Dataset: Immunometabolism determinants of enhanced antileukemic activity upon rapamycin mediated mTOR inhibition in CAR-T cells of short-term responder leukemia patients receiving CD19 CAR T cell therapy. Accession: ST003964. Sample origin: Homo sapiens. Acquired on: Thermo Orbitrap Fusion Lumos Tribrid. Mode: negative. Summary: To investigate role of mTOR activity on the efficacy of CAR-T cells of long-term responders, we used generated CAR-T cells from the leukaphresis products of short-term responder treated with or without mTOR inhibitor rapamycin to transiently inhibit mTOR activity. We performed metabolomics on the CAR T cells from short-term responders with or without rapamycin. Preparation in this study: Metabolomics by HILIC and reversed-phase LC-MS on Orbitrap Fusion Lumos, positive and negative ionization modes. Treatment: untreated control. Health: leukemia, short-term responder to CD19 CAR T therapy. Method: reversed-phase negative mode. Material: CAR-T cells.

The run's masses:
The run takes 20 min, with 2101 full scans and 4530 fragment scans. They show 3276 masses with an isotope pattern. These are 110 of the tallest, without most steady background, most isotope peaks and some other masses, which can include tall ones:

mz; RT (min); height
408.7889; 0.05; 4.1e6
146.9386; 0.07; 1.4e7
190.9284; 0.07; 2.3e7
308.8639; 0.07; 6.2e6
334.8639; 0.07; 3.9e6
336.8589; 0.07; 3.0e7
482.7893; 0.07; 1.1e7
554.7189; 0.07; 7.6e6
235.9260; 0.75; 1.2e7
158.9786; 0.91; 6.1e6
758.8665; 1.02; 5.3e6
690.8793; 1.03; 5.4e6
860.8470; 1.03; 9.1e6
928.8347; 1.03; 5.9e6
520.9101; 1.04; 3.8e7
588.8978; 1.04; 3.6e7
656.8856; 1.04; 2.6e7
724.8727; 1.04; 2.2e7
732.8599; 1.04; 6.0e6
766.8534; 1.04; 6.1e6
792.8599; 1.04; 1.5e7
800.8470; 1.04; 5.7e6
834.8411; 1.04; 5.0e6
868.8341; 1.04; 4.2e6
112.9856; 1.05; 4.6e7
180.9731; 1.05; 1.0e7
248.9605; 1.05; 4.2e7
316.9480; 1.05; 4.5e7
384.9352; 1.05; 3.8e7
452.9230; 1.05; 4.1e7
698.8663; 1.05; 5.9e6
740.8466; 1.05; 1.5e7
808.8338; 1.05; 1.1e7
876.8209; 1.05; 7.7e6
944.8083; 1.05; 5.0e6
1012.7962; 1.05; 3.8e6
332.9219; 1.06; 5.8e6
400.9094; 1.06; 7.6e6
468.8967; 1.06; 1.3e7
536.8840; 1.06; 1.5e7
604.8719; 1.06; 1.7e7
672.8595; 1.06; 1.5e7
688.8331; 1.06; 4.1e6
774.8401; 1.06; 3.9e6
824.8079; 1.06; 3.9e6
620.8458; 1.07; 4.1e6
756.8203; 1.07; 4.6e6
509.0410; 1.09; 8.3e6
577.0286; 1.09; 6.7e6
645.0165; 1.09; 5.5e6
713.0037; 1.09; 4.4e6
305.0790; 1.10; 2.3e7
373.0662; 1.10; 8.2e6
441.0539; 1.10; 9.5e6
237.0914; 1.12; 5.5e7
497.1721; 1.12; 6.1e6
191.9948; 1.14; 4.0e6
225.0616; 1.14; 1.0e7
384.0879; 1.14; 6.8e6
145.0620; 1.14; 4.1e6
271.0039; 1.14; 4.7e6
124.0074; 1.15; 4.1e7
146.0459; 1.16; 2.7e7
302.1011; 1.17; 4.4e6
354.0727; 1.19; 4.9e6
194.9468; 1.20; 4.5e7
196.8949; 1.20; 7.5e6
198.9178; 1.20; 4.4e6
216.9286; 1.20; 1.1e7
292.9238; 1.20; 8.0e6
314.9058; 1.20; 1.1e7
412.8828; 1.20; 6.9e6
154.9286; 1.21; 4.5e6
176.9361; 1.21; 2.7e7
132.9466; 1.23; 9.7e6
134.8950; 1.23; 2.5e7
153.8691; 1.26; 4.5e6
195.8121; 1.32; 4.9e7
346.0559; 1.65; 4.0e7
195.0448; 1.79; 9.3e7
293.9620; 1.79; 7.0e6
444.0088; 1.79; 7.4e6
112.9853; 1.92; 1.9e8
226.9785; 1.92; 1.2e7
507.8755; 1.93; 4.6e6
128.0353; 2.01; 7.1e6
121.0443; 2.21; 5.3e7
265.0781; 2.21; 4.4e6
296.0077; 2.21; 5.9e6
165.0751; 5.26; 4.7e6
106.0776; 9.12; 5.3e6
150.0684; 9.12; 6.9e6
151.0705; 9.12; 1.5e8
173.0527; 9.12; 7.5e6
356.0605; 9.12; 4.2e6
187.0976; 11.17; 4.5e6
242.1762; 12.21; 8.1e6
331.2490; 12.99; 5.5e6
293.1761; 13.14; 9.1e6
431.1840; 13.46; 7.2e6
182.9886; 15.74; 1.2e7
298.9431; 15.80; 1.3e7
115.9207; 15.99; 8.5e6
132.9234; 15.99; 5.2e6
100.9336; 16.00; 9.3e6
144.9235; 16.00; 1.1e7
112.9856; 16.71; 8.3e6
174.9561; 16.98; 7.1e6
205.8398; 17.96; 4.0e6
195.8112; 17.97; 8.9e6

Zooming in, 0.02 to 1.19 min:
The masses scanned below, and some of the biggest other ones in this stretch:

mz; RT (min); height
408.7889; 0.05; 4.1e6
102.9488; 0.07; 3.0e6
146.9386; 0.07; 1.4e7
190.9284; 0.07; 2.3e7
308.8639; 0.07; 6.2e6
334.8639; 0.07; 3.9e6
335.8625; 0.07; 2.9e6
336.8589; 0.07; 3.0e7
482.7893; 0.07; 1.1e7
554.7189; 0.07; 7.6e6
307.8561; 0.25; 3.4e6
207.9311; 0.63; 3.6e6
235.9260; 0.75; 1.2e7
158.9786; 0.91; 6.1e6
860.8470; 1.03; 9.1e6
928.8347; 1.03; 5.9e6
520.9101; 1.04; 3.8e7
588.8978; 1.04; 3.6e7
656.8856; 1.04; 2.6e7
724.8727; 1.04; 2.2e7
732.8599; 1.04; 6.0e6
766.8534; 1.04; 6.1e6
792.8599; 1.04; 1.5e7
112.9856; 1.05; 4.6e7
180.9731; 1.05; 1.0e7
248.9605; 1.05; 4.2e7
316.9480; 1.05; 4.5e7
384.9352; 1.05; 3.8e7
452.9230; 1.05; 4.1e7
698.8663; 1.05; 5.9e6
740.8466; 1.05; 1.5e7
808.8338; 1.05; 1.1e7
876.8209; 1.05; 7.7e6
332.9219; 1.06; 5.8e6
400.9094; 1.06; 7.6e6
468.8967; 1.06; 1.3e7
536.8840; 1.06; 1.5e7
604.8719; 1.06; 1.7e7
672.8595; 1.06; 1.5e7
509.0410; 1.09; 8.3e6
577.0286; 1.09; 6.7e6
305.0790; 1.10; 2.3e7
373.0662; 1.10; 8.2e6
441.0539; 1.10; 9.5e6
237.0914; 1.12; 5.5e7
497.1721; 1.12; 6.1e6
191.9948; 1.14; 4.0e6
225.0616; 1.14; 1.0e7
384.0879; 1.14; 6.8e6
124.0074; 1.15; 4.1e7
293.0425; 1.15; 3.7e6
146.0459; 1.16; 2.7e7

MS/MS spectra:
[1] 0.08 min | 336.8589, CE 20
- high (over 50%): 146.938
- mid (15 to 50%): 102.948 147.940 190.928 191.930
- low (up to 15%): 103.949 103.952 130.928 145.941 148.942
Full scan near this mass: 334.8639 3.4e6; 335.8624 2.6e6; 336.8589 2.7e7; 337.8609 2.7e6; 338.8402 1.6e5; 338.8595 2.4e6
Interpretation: Likely inorganic or metal-containing ion.

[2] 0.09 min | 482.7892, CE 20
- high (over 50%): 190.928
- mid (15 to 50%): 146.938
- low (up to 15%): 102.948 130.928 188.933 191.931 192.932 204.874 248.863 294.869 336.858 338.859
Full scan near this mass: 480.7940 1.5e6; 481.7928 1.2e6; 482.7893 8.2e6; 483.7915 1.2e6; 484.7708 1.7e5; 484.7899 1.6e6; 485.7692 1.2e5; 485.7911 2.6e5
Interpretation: Likely inorganic or metal-containing ion.

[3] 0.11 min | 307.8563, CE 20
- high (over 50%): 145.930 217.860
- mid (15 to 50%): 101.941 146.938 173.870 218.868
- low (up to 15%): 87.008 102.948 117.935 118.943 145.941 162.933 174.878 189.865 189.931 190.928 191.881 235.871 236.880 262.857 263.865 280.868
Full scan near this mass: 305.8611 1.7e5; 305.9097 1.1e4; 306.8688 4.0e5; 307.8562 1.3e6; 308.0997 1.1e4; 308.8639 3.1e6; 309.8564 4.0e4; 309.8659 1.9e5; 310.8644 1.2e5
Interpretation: Likely inorganic or metal-containing ion.

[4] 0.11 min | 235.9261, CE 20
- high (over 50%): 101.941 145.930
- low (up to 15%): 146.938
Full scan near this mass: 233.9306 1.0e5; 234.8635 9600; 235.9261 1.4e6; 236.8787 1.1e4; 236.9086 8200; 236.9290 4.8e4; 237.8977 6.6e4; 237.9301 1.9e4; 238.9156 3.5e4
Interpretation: Likely inorganic or metal-containing ion.

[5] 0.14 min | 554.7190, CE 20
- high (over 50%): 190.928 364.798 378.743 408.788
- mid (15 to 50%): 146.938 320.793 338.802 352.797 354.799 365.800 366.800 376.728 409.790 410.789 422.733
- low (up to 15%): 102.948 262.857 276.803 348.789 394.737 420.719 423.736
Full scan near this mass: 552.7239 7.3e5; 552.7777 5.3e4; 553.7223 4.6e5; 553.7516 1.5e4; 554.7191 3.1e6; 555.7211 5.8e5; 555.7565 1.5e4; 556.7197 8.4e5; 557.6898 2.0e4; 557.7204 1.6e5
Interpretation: Likely inorganic or metal-containing ion.

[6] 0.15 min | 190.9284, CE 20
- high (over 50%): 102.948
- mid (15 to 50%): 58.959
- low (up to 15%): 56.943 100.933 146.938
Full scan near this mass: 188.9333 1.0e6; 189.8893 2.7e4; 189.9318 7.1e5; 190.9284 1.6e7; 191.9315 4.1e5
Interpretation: Likely inorganic or metal-containing ion.

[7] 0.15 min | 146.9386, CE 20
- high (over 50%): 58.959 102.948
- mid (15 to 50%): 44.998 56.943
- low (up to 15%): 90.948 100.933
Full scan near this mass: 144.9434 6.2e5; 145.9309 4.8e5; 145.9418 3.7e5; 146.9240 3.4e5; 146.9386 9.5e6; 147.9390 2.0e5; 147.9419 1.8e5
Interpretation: Likely inorganic or metal-containing ion.

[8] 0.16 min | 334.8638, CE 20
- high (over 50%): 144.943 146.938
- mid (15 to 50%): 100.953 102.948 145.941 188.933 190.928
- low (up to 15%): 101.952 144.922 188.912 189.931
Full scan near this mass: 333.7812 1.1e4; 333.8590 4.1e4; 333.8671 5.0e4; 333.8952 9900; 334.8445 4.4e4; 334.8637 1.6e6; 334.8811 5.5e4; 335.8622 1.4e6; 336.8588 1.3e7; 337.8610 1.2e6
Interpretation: Likely inorganic or metal-containing ion.

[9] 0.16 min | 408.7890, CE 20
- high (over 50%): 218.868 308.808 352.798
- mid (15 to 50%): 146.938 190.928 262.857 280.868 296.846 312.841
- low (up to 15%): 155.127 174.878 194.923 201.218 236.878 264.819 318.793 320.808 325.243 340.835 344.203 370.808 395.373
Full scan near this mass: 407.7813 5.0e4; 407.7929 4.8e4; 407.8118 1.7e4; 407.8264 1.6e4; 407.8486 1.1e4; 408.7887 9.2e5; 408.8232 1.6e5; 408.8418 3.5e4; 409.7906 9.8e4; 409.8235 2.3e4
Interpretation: Likely inorganic or metal-containing ion.

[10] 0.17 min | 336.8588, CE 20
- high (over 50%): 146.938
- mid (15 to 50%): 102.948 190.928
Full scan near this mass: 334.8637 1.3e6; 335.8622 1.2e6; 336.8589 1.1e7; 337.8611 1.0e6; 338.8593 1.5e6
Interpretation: Likely inorganic or metal-containing ion.

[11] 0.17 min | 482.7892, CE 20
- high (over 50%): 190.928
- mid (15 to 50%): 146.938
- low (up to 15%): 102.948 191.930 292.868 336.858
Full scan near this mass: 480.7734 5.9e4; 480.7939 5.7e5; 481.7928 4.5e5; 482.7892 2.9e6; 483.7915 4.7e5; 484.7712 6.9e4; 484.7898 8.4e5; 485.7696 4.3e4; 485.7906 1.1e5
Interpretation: Likely inorganic or metal-containing ion.

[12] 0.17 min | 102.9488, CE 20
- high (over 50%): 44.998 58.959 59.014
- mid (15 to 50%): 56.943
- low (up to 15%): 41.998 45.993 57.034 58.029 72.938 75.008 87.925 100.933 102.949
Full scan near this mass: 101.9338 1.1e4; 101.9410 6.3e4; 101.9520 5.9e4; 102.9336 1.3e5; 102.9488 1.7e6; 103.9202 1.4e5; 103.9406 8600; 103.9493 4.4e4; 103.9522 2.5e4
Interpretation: Neutral losses: CO2 to 58.959, CH2O2 to 56.943. No confident formula. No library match.

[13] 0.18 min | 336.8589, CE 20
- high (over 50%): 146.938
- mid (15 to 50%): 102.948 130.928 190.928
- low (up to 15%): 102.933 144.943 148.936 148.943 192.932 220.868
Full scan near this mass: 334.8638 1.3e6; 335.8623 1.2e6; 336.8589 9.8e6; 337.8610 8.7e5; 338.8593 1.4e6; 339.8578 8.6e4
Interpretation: Likely inorganic or metal-containing ion.

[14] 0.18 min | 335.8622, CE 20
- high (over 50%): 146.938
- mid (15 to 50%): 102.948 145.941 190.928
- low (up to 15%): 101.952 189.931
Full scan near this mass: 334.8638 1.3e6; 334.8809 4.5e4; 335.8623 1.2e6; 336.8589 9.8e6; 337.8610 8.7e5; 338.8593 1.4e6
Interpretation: Likely inorganic or metal-containing ion.

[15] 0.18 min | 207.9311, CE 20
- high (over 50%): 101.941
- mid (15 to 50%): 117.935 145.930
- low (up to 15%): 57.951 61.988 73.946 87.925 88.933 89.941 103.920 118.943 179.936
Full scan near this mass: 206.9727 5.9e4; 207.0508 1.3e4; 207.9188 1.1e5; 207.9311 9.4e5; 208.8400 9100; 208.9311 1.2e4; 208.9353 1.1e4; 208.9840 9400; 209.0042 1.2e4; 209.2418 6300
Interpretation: Likely inorganic or metal-containing ion.

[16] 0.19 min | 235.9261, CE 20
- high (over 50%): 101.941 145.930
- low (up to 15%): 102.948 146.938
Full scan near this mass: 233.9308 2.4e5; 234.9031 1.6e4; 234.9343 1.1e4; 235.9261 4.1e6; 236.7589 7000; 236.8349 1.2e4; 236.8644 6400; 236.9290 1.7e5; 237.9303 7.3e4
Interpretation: Likely inorganic or metal-containing ion.

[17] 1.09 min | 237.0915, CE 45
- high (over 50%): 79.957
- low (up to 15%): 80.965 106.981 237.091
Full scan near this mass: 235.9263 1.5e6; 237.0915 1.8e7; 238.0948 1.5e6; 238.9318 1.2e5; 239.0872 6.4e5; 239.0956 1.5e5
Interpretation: C8H18N2O4S, seen as [M-H]-; assigned to 4-(2-Hydroxyethyl)-1-piperazineethanesulfonic acid, O=S(=O)(O)CCN1CCN(CCO)CC1. Likely class: Diazinanes.
Fragment ions:
- m/z 80.965 HO3S-
- m/z 106.981 C2H3O3S-
- m/z 237.091 C8H17N2O4S- precursor
Structure candidates for C8H18N2O4S [M-H]-, most likely first:
- 4-(2-Hydroxyethyl)-1-piperazineethanesulfonic acid, O=S(=O)(O)CCN1CCN(CCO)CC1 94%
- other 6%

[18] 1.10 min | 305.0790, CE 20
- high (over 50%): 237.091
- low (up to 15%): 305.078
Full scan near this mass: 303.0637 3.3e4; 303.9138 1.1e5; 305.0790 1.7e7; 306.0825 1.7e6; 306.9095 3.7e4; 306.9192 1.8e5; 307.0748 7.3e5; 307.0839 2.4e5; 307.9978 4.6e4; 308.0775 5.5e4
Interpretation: Appears at about the same time as scan 17, and the two masses fit one molecule, C8H18N2O4S, as [M-H]- there and [M-H+HCOONa]- here. C8H18N2O4S, seen as [M-H+HCOONa]-; assigned to 4-(2-Hydroxyethyl)-1-piperazineethanesulfonic acid, O=S(=O)(O)CCN1CCN(CCO)CC1. Likely class: Diazinanes. Another ion of the same compound would help confirm this.
Fragment ions:
- m/z 237.091 C8H17N2O4S- (loss of CHNaO2)
- m/z 305.078 C9H18N2NaO6S- precursor

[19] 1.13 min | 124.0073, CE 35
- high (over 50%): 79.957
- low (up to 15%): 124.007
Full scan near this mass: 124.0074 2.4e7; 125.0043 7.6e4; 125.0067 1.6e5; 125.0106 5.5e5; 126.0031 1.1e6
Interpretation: C2H7NO3S, seen as [M-H]-; assigned to Taurine, NCCS(=O)(=O)O.
Structure candidates for C2H7NO3S [M-H]-, most likely first:
- Taurine, NCCS(=O)(=O)O 94%
- other 6%

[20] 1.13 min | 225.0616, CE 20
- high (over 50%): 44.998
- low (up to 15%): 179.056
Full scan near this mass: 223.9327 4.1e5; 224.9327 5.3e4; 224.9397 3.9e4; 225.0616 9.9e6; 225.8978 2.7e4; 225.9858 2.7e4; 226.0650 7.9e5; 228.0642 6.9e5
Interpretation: The ion is C7H13O8-.
Fragment ions:
- m/z 44.998 CHO2-
- m/z 179.056 C6H11O6- (loss of CH2O2)

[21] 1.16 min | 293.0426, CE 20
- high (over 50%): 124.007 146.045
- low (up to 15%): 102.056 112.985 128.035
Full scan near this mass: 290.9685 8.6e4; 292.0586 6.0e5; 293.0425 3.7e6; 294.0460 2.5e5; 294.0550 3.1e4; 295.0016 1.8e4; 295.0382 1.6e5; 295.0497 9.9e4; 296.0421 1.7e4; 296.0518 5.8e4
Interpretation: No confident formula. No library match.

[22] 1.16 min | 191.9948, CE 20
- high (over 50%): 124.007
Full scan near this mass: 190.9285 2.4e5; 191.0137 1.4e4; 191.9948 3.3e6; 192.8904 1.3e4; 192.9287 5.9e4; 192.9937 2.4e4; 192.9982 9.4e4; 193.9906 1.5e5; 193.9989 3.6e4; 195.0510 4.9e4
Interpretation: Comes out with scan 19, and together they fit one molecule, C2H7NO3S, as [M-H]- there and [M-H+HCOONa]- here. Likely Taurine, NCCS(=O)(=O)O (C2H7NO3S, [M-H+HCOONa]-). Another ion of the same compound would help confirm this.
Fragment ions:
- m/z 124.007 C2H6NO3S- taurine

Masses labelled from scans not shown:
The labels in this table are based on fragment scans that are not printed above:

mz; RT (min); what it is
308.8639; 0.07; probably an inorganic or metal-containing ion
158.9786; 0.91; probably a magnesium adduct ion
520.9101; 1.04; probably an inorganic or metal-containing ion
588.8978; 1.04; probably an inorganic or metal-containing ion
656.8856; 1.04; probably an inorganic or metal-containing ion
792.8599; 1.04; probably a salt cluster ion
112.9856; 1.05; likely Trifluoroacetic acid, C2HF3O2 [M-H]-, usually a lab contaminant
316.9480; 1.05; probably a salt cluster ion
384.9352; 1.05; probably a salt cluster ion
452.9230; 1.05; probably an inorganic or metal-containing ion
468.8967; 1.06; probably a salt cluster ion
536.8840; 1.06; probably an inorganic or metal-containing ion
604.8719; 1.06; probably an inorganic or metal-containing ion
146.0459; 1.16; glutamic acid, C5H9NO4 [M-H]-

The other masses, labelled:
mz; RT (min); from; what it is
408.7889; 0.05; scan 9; probably an inorganic or metal-containing ion
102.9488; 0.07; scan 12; unknown
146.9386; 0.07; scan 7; probably an inorganic or metal-containing ion
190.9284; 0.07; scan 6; probably an inorganic or metal-containing ion
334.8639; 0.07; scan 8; probably an inorganic or metal-containing ion
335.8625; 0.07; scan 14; probably an inorganic or metal-containing ion
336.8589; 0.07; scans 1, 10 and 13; probably an inorganic or metal-containing ion
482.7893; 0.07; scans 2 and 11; probably an inorganic or metal-containing ion
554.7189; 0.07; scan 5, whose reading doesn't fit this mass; unknown
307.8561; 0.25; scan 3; probably an inorganic or metal-containing ion
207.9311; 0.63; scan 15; probably an inorganic or metal-containing ion
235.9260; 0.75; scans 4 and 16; probably an inorganic or metal-containing ion
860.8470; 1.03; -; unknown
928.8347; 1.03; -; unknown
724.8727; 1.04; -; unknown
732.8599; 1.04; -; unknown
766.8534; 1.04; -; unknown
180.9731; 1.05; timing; probably [M-H+HCOONa]- of the molecule that gives 112.9856 (likely Trifluoroacetic acid), usually a lab contaminant
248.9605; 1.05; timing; probably [2M+Na-2H]- of the molecule that gives 112.9856 (likely Trifluoroacetic acid), usually a lab contaminant
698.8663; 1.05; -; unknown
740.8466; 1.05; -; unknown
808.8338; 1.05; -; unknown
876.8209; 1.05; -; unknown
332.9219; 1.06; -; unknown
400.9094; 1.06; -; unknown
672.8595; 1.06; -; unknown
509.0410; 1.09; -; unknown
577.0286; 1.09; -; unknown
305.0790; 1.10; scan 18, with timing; probably [M-H+HCOONa]- of the molecule that gives 237.0914 (C8H18N2O4S), usually a lab contaminant
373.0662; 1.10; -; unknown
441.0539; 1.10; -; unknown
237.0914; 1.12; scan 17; 4-(2-Hydroxyethyl)-1-piperazineethanesulfonic acid, C8H18N2O4S [M-H]-, usually a lab contaminant
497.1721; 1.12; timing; probably [2M+Na-2H]- of the molecule that gives 237.0914 (C8H18N2O4S), usually a lab contaminant
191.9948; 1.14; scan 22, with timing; probably [M-H+HCOONa]- of the molecule that gives 124.0074 (Taurine)
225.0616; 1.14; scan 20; C7H13O8-
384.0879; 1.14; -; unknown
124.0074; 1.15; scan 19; Taurine, C2H7NO3S [M-H]-
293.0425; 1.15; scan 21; unknown

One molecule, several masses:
- At 1.05 min, 3 masses probably come from one molecule, likely Trifluoroacetic acid (C2HF3O2), usually a lab contaminant: 112.9856 [M-H]-, 180.9731 [M-H+HCOONa]- and 248.9605 [2M+Na-2H]-.
- At 1.12 min, 3 masses probably come from one molecule, 4-(2-Hydroxyethyl)-1-piperazineethanesulfonic acid (C8H18N2O4S), usually a lab contaminant: 237.0914 [M-H]-, 305.0790 [M-H+HCOONa]- and 497.1721 [2M+Na-2H]-.
- At 1.15 min, 2 masses probably come from one molecule, Taurine (C2H7NO3S): 124.0074 [M-H]- and 191.9948 [M-H+HCOONa]-.